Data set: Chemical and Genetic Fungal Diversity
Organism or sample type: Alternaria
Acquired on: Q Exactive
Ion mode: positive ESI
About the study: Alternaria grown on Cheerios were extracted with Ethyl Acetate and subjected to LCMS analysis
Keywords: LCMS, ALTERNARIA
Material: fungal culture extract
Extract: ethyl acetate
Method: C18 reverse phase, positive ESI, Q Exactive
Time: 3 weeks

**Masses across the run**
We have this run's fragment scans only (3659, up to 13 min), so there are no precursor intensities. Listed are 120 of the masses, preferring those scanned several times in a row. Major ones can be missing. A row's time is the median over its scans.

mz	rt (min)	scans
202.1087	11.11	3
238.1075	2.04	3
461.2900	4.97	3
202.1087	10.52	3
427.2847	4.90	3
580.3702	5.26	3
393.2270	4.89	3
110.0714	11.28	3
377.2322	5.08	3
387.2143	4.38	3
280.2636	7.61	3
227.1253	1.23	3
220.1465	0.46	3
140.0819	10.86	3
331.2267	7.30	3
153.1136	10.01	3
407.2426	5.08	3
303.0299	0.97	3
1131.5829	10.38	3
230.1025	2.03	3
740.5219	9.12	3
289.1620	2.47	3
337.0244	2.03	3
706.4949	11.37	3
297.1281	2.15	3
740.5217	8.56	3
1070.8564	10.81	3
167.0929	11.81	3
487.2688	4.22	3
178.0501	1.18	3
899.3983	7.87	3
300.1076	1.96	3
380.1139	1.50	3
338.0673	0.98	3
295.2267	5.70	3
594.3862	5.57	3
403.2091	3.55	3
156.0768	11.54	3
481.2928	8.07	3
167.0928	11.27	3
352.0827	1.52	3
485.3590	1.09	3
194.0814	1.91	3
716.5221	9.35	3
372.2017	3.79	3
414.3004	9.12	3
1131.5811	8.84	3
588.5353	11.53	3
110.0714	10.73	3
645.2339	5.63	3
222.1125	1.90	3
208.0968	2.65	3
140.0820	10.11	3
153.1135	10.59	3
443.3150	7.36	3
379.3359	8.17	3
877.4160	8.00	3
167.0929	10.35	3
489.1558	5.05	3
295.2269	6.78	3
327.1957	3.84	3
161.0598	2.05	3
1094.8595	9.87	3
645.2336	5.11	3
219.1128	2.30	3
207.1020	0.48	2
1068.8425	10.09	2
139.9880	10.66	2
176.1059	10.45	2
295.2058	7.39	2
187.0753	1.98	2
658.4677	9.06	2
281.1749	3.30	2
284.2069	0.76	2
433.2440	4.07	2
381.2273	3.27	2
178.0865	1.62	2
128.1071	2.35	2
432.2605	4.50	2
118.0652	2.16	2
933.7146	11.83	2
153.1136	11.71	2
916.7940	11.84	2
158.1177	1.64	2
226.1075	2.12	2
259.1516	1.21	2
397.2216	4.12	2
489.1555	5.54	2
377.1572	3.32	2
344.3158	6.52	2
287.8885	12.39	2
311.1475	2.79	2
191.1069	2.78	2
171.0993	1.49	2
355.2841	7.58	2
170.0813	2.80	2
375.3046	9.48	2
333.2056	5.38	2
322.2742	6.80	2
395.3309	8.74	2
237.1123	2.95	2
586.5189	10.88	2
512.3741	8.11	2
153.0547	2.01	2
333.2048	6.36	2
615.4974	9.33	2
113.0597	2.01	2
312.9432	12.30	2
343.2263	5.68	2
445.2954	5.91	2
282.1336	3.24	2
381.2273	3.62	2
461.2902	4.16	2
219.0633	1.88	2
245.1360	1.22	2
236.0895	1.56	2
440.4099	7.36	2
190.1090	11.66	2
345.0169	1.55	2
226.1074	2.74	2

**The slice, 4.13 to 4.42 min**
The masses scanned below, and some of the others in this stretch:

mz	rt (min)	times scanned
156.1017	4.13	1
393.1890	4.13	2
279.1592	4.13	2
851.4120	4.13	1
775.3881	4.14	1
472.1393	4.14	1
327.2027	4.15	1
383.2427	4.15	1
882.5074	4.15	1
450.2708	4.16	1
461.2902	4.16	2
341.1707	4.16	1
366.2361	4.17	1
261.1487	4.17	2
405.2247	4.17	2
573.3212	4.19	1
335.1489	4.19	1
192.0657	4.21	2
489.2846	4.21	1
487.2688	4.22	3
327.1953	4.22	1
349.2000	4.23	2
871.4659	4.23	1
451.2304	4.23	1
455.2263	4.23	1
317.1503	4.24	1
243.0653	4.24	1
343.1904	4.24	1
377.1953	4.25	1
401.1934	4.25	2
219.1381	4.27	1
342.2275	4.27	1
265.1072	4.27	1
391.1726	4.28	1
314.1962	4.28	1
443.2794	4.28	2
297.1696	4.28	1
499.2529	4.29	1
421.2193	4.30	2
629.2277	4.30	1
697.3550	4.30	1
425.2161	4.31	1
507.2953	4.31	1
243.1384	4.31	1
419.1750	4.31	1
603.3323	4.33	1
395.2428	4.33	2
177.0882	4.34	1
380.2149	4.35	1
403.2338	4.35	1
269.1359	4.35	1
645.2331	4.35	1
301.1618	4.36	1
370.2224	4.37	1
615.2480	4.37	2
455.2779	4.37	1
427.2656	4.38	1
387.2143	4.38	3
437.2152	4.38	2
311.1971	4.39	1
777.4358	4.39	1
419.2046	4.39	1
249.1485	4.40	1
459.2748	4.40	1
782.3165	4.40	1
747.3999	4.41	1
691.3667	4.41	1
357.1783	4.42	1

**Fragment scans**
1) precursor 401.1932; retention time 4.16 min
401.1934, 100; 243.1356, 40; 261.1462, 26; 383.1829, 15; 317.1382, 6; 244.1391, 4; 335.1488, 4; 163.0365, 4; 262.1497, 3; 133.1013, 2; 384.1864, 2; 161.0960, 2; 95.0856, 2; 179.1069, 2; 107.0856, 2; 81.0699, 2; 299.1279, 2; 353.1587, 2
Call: Ion C21H30NaO6+, likely [M+Na]+ of C21H30O6; structure open.
Peaks:
  81.0699: C6H9+
  95.0856: C7H11+
  107.0856: C8H11+
  133.1013: C10H13+
  161.0960: C11H13O+
  163.0365: C7H8NaO3+
  179.1069: C11H15O2+
  243.1356: C14H20NaO2+
  261.1462: C14H22NaO3+
  299.1279: C18H19O4+
  317.1382: C18H21O5+
  335.1488: C18H23O6+
  383.1829: C21H28NaO5+
  401.1934: C21H30NaO6+ precursor

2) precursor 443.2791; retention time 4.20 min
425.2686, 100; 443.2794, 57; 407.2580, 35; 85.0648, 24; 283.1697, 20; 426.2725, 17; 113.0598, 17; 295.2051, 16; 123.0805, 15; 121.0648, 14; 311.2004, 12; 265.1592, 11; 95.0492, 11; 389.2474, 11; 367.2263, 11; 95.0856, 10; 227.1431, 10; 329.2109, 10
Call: The ion is C27H39O5+.
Peaks:
  85.0648: C5H9O+
  95.0492: C6H7O+
  95.0856: C7H11+
  113.0598: C6H9O2+
  121.0648: C8H9O+
  123.0805: C8H11O+
  227.1431: C16H19O+
  265.1592: C19H21O+
  283.1697: C19H23O2+
  295.2051: C21H27O+
  311.2004: C21H27O2+
  329.2109: C21H29O3+
  367.2263: C24H31O3+
  389.2474: C27H33O2+
  407.2580: C27H35O3+
  425.2686: C27H37O4+
  443.2794: C27H39O5+ precursor

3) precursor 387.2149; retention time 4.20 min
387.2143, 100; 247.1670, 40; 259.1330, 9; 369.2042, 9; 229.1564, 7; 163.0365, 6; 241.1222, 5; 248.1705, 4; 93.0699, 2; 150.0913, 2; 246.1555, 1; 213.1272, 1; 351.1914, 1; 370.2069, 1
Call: Ion C21H32NaO5+, likely [M+Na]+ of C21H32O5; structure open.
Peaks:
  93.0699: C7H9+
  163.0365: C7H8NaO3+
  229.1564: C14H22NaO+
  247.1670: C14H24NaO2+
  259.1330: C16H19O3+
  369.2042: C21H30NaO4+
  387.2143: C21H32NaO5+ precursor

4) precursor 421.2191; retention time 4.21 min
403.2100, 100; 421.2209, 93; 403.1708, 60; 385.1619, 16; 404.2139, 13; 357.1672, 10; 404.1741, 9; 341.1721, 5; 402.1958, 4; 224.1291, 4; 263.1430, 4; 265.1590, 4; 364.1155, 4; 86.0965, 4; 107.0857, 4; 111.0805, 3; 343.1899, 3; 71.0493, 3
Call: Ion C21H34NaO7+, likely [M+Na]+ of C21H34O7; structure open.
Peaks:
  263.1430: C19H19O+
  265.1590: C19H21O+
  403.2100: C21H32NaO6+
  421.2209: C21H34NaO7+ precursor

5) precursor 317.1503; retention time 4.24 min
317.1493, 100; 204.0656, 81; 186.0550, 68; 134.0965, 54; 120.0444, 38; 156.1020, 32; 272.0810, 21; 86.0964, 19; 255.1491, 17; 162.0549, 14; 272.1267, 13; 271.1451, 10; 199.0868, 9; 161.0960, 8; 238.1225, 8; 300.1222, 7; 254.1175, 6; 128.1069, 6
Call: Ion C17H21N2O4+, likely [M+H]+ of C17H20N2O4; structure open.
Peaks:
  86.0964: C5H12N+
  120.0444: C7H6NO+
  128.1069: C7H14NO+
  134.0965: C9H12N+
  156.1020: C8H14NO2+
  161.0960: C11H13O+
  162.0549: C9H8NO2+
  186.0550: C11H8NO2+
  199.0868: C12H11N2O+
  204.0656: C11H10NO3+
  238.1225: C16H16NO+
  254.1175: C16H16NO2+
  255.1491: C16H19N2O+
  271.1451: C16H19N2O2+
  300.1222: C17H18NO4+
  317.1493: C17H21N2O4+ precursor

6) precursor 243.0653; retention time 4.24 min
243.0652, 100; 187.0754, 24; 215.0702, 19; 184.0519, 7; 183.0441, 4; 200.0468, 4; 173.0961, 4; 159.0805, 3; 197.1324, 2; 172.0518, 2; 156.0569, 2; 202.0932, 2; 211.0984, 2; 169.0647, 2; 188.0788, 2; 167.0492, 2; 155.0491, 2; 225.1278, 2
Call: Ion C14H11O4+, likely [M+H]+ of C14H10O4; structure open.
Peaks:
  155.0491: C11H7O+
  159.0805: C11H11O+
  167.0492: C12H7O+
  169.0647: C12H9O+
  183.0441: C12H7O2+
  184.0519: C12H8O2+•
  187.0754: C12H11O2+
  200.0468: C12H8O3+•
  215.0702: C13H11O3+
  243.0652: C14H11O4+ precursor

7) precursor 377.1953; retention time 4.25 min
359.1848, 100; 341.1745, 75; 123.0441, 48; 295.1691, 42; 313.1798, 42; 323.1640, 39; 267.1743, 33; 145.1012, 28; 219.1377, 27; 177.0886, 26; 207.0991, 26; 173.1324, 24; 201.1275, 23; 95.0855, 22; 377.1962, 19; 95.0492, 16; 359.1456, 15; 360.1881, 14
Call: The ion is C21H29O6+.
Peaks:
  95.0492: C6H7O+
  95.0855: C7H11+
  123.0441: C7H7O2+
  145.1012: C11H13+
  173.1324: C13H17+
  201.1275: C14H17O+
  219.1377: C14H19O2+
  267.1743: C19H23O+
  295.1691: C20H23O2+
  313.1798: C20H25O3+
  323.1640: C21H23O3+
  341.1745: C21H25O4+
  359.1848: C21H27O5+
  377.1962: C21H29O6+ precursor

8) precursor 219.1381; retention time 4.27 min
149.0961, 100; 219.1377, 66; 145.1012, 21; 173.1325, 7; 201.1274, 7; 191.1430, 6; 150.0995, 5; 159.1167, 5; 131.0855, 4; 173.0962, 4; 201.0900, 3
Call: The ion is C14H19O2+.
Peaks:
  145.1012: C11H13+
  149.0961: C10H13O+
  159.1167: C12H15+
  173.1325: C13H17+
  191.1430: C13H19O+
  201.1274: C14H17O+
  219.1377: C14H19O2+ precursor

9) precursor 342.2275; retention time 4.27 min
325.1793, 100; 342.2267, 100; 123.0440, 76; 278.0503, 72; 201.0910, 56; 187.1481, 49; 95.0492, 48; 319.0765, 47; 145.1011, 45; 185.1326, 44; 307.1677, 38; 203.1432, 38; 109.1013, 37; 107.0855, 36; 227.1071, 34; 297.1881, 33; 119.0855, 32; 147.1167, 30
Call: Ion C18H32NO5+, likely [M+NH4]+ of C18H28O5; structure open. A better scan would help confirm this.
Peaks:
  95.0492: C6H7O+
  107.0855: C8H11+
  109.1013: C8H13+
  119.0855: C9H11+
  123.0440: C7H7O2+
  145.1011: C11H13+
  147.1167: C11H15+
  185.1326: C14H17+
  187.1481: C14H19+
  342.2267: C18H32NO5+ precursor

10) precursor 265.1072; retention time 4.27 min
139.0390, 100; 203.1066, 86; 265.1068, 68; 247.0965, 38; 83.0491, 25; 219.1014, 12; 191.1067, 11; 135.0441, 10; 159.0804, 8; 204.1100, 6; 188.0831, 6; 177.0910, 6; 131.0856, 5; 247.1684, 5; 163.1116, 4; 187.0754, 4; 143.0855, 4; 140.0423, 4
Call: The ion is C14H17O5+.
Peaks:
  83.0491: C5H7O+
  131.0856: C10H11+
  135.0441: C8H7O2+
  139.0390: C7H7O3+
  159.0804: C11H11O+
  163.1116: C11H15O+
  177.0910: C11H13O2+
  187.0754: C12H11O2+
  191.1067: C12H15O2+
  203.1066: C13H15O2+
  219.1014: C13H15O3+
  247.0965: C14H15O4+
  265.1068: C14H17O5+ precursor

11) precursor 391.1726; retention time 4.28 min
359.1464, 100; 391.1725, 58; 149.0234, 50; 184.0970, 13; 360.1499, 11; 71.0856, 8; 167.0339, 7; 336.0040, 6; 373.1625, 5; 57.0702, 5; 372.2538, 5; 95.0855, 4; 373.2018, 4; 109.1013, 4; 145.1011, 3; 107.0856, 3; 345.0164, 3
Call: Ion C19H28NaO7+, likely [M+Na]+ of C19H28O7; structure open.
Peaks:
  57.0702: C4H9+
  71.0856: C5H11+
  95.0855: C7H11+
  149.0234: C8H5O3+
  167.0339: C8H7O4+
  359.1464: C18H24NaO6+
  373.1625: C19H26NaO6+
  391.1725: C19H28NaO7+ precursor

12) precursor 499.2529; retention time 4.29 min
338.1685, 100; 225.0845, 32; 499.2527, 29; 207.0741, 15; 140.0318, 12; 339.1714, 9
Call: Tentative composition C24H36N4NaO6+.
Peaks:
  140.0318: C4H7NNaO3+
  207.0741: C8H12N2NaO3+
  225.0845: C8H14N2NaO4+
  338.1685: C14H25N3NaO5+
  499.2527: C24H36N4NaO6+ precursor

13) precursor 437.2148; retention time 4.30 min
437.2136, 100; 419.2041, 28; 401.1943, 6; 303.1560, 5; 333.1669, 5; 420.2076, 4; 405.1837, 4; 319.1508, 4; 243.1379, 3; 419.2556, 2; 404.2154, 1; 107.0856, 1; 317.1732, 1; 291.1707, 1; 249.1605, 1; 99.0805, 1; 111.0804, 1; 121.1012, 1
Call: [M+Na]+ of C22H30N4O4; a weak lead is Tentoxin, CC(C)CC1NC(=O)C(C)N(C)C(=O)CNC(=O)C(=Cc2ccccc2)N(C)C1=O or something close to it. Another ion of the same compound would help confirm this.
Peaks:
  99.0805: C6H11O+
  107.0856: C8H11+
  111.0804: C7H11O+
  121.1012: C9H13+
  243.1379: C16H19O2+
  249.1605: C14H21N2O2+
  291.1707: C16H23N2O3+
  303.1560: C16H24NaO4+
  319.1508: C14H22N3NaO4+•
  333.1669: C15H24N3NaO4+•
  419.2041: C22H28N4NaO3+
  437.2136: C22H30N4NaO4+ precursor

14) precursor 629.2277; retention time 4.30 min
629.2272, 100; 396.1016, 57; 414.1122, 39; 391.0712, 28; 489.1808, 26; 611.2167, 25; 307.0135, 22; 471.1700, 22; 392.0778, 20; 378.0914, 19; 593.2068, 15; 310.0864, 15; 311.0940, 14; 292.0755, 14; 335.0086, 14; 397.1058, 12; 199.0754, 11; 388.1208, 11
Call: Precursor loses H2O to 611.2167, 2 H2O to 593.2068. Ranked ion formulas (unconfirmed): C38H33N2O7+ 0.55. Top candidate: [M+H]+ of C38H32N2O7. Under C38H33N2O7+: assigned product ions: 611.2167 C38H31N2O6+, 593.2068 C38H29N2O5+, 489.1808 C31H25N2O4+, 471.1700 C31H23N2O3+, 414.1122 C28H16NO3+, 392.0778 C21H14NO7+, 310.0864 C21H12NO2+, 199.0754 C13H11O2+.

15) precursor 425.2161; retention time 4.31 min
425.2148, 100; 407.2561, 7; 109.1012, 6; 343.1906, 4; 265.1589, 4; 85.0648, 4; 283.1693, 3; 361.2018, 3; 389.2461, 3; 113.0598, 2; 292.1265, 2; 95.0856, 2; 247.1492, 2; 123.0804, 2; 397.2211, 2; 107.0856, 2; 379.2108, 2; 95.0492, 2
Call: Tentative composition C22H33O8+. A better scan would help confirm this.
Peaks:
  85.0648: C5H9O+
  95.0492: C6H7O+
  95.0856: C7H11+
  107.0856: C8H11+
  109.1012: C8H13+
  113.0598: C6H9O2+
  123.0804: C8H11O+
  247.1492: C19H19+
  265.1589: C19H21O+
  283.1693: C19H23O2+
  343.1906: C21H27O4+
  361.2018: C21H29O5+
  379.2108: C21H31O6+
  397.2211: C21H33O7+
  425.2148: C22H33O8+ precursor

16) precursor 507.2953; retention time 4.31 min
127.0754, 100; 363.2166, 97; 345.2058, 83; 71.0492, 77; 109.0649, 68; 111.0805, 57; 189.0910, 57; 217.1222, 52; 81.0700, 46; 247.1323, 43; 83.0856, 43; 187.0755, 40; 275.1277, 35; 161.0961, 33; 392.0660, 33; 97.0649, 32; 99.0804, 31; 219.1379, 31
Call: Tentative composition C28H43O8+.
Peaks:
  71.0492: C4H7O+
  81.0700: C6H9+
  83.0856: C6H11+
  97.0649: C6H9O+
  99.0804: C6H11O+
  109.0649: C7H9O+
  111.0805: C7H11O+
  127.0754: C7H11O2+
  161.0961: C11H13O+
  187.0755: C12H11O2+
  189.0910: C12H13O2+
  217.1222: C14H17O2+
  219.1379: C14H19O2+
  247.1323: C15H19O3+
  275.1277: C16H19O4+
  345.2058: C21H29O4+
  363.2166: C21H31O5+

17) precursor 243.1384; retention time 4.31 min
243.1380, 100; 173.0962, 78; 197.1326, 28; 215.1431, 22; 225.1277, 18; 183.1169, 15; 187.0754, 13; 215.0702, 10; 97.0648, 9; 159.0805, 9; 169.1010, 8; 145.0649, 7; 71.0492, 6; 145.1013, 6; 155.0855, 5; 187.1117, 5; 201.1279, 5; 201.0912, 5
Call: The ion is C16H19O2+.
Peaks:
  71.0492: C4H7O+
  97.0648: C6H9O+
  145.0649: C10H9O+
  145.1013: C11H13+
  155.0855: C12H11+
  159.0805: C11H11O+
  169.1010: C13H13+
  173.0962: C12H13O+
  183.1169: C14H15+
  187.0754: C12H11O2+
  187.1117: C13H15O+
  197.1326: C15H17+
  201.0912: C13H13O2+
  201.1279: C14H17O+
  215.1431: C15H19O+
  225.1277: C16H17O+
  243.1380: C16H19O2+ precursor

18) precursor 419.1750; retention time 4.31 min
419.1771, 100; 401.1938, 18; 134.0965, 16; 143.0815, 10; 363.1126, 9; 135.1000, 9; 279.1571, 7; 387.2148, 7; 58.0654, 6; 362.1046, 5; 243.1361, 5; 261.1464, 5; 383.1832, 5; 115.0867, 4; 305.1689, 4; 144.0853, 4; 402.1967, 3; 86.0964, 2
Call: Precursor loses C4H8 to 363.1126. Fragments with one fitting formula: 143.0815 C6H11N2O2+, 134.0965 C9H12N+, 115.0867 C5H11N2O+, 86.0964 C5H12N+, 58.0654 C3H8N+.

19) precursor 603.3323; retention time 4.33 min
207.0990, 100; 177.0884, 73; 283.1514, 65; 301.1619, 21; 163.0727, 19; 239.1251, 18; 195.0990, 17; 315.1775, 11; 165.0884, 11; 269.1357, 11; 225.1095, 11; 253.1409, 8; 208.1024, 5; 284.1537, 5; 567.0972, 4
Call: No confident match or formula.

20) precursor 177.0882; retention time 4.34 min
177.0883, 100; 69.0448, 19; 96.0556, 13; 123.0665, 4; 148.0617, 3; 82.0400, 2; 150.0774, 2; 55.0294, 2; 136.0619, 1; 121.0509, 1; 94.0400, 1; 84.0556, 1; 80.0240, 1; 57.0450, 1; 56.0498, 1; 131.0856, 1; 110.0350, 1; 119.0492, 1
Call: Ion C7H9N6+, likely [M+H]+ of C7H8N6; structure open.
Peaks:
  55.0294: C2H3N2+
  56.0498: C3H6N+
  57.0450: C2H5N2+
  69.0448: C3H5N2+
  80.0240: C3H2N3+
  82.0400: C3H4N3+
  84.0556: C3H6N3+
  94.0400: C4H4N3+
  96.0556: C4H6N3+
  121.0509: C5H5N4+
  123.0665: C5H7N4+
  136.0619: C5H6N5+
  148.0617: C6H6N5+
  150.0774: C6H8N5+
  177.0883: C7H9N6+ precursor

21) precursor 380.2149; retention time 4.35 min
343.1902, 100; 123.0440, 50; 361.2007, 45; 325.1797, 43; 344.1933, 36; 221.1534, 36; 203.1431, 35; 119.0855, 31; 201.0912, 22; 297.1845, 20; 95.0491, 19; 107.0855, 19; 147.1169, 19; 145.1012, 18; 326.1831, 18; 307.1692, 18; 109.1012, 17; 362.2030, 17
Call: Ion C21H31O6+, likely [M+H]+ of C21H30O6; structure open. What was isolated is the M+1 isotope of that ion.

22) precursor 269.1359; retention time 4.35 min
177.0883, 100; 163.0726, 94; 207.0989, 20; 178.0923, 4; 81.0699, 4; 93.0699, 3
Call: Ranked ion formulas (unconfirmed): C12H22NaO5+ 0.22.

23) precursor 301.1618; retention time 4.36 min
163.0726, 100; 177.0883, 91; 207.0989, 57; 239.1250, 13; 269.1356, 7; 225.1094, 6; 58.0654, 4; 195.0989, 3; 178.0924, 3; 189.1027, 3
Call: Ion C11H21N6O4+, likely [M+H]+ of C11H20N6O4; structure open.
Peaks:
  58.0654: C3H8N+
  163.0726: C6H7N6+
  207.0989: C8H11N6O+
  225.1094: C8H13N6O2+
  239.1250: C9H15N6O2+
  269.1356: C10H17N6O3+
Chance of each structure:
  COCNc1nc(N(CO)COC)nc(N(CO)COC)n1 as [M+H-H2O]+ 0.18
  COCNc1nc(NC(C)=O)nc(N(COC)COC)n1 as [M+H]+ 0.07
  COCN(CO)c1nc(NCO)nc(N(COC)COC)n1 as [M+H-H2O]+ 0.06
  COCNc1nc(N(C)COC)nc(N(C=O)COC)n1 as [M+H]+ 0.04
  none of these 0.65

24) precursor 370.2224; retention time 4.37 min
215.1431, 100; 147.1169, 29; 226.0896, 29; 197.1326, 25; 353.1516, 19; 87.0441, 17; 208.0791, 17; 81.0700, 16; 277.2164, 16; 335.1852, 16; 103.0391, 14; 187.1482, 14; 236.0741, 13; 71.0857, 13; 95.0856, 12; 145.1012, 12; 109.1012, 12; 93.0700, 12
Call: Tentative composition C19H32NO6+.
Peaks:
  71.0857: C5H11+
  81.0700: C6H9+
  87.0441: C4H7O2+
  93.0700: C7H9+
  95.0856: C7H11+
  103.0391: C4H7O3+
  109.1012: C8H13+
  145.1012: C11H13+
  147.1169: C11H15+
  187.1482: C14H19+
  197.1326: C15H17+
  277.2164: C18H29O2+
  335.1852: C19H27O5+

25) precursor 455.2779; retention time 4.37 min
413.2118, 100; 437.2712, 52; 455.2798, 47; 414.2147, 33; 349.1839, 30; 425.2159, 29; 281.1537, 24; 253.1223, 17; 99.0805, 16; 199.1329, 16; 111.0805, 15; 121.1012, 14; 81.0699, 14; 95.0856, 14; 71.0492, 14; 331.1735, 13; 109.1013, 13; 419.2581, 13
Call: Tentative composition C28H39O5+. A better scan would help confirm this.
Peaks:
  71.0492: C4H7O+
  81.0699: C6H9+
  95.0856: C7H11+
  99.0805: C6H11O+
  109.1013: C8H13+
  111.0805: C7H11O+
  121.1012: C9H13+
  199.1329: C11H19O3+
  253.1223: C17H17O2+
  281.1537: C19H21O2+
  419.2581: C28H35O3+
  455.2798: C28H39O5+ precursor

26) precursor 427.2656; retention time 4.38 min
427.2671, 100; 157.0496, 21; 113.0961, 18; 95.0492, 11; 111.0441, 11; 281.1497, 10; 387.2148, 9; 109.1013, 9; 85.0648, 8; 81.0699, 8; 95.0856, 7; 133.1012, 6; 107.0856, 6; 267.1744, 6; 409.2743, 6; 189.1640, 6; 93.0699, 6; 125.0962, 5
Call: Fragments with one fitting formula: 157.0496 C7H9O4+, 133.1012 C10H13+, 125.0962 C8H13O+, 113.0961 C7H13O+, 111.0441 C6H7O2+, 109.1013 C8H13+, 107.0856 C8H11+, 95.0856 C7H11+, 95.0492 C6H7O+, 93.0699 C7H9+, 85.0648 C5H9O+, 81.0699 C6H9+.

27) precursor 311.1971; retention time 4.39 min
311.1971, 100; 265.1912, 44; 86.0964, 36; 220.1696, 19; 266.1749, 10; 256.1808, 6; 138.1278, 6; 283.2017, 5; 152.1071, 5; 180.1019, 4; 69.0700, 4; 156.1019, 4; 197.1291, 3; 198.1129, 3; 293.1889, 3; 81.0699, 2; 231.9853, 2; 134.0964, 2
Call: Tentative composition C16H27N2O4+. A better scan would help confirm this.
Peaks:
  69.0700: C5H9+
  81.0699: C6H9+
  86.0964: C5H12N+
  134.0964: C9H12N+
  138.1278: C9H16N+
  152.1071: C9H14NO+
  156.1019: C8H14NO2+
  180.1019: C10H14NO2+
  197.1291: C10H17N2O2+
  198.1129: C10H16NO3+
  220.1696: C14H22NO+
  265.1912: C15H25N2O2+
  266.1749: C15H24NO3+
  283.2017: C15H27N2O3+
  311.1971: C16H27N2O4+ precursor

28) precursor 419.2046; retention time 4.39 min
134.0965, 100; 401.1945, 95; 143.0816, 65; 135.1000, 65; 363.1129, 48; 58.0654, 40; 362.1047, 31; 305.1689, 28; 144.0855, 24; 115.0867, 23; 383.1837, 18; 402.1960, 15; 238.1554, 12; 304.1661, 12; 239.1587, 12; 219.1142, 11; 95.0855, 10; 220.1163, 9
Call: Ion C21H32NaO7+, likely [M+Na]+ of C21H32O7; structure open.

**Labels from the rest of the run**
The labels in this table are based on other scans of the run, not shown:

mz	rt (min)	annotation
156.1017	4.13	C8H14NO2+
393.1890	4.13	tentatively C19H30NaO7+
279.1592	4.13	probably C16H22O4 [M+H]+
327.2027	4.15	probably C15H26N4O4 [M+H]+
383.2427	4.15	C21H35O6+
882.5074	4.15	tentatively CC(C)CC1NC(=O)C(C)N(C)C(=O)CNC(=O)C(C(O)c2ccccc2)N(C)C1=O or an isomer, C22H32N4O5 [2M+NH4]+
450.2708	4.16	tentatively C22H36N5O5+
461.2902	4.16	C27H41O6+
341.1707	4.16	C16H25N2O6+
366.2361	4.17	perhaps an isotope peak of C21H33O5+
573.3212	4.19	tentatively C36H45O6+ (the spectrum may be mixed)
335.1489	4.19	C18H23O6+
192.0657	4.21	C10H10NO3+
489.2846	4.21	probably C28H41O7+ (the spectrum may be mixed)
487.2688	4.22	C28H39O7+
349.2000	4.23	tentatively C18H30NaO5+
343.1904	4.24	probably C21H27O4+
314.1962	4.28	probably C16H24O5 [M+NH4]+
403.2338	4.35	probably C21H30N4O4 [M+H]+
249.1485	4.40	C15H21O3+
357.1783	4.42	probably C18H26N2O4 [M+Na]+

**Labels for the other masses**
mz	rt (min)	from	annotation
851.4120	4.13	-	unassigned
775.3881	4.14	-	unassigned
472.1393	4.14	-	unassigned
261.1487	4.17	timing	probably [M+H-H2O]+ of the molecule that gives 279.1592 (C16H22O4)
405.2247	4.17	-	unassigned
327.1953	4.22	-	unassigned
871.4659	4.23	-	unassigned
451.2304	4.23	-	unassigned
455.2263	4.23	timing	probably [M+Na]+ of the molecule that gives 882.5074 (C22H32N4O5)
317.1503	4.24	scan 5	probably C17H20N2O4 [M+H]+
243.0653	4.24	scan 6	probably C14H10O4 [M+H]+
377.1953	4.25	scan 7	C21H29O6+
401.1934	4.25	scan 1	probably C21H30O6 [M+Na]+
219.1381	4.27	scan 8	C14H19O2+
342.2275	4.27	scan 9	probably C18H28O5 [M+NH4]+
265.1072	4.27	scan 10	C14H17O5+
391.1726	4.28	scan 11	probably C19H28O7 [M+Na]+
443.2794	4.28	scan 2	C27H39O5+
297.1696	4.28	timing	probably [M+H]+ of the molecule that gives 314.1962 (C16H24O5)
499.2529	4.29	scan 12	tentatively C24H36N4NaO6+
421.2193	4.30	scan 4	probably C21H34O7 [M+Na]+
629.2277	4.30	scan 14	unassigned
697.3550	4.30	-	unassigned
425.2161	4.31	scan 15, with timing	tentatively C22H33O8+, though it may just be [M+Na]+ of the molecule that gives 403.2338 (C21H30N4O4)
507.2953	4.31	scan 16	tentatively C28H43O8+
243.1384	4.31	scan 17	C16H19O2+
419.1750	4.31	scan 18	unassigned
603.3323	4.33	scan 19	unassigned
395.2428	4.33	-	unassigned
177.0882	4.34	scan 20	probably C7H8N6 [M+H]+
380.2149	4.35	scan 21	perhaps an isotope peak of C21H31O6+
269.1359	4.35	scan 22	unassigned
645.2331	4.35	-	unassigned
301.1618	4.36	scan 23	probably C11H20N6O4 [M+H]+
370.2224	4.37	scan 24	tentatively C19H32NO6+
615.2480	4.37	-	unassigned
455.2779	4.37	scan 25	tentatively C28H39O5+
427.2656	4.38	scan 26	unassigned
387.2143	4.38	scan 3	probably C21H32O5 [M+Na]+
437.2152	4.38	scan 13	tentatively Tentoxin or an isomer, C22H30N4O4 [M+Na]+
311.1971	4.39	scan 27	tentatively C16H27N2O4+
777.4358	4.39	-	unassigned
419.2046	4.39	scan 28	probably C21H32O7 [M+Na]+
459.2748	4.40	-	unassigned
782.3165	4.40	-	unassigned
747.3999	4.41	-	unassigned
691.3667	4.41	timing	probably [2M+Na]+ of the molecule that gives 357.1783 (C18H26N2O4)

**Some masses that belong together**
- At 4.13 min, 2 masses probably come from one molecule, C16H22O4: 279.1592 [M+H]+ and 261.1487 [M+H-H2O]+.
- At 4.15 min, 2 masses probably come from one molecule, tentatively CC(C)CC1NC(=O)C(C)N(C)C(=O)CNC(=O)C(C(O)c2ccccc2)N(C)C1=O or an isomer (C22H32N4O5): 882.5074 [2M+NH4]+ and 455.2263 [M+Na]+.
- At 4.28 min, 2 masses probably come from one molecule, C16H24O5: 314.1962 [M+NH4]+ and 297.1696 [M+H]+.
- At 4.42 min, 2 masses probably come from one molecule, C18H26N2O4: 357.1783 [M+Na]+ and 691.3667 [2M+Na]+.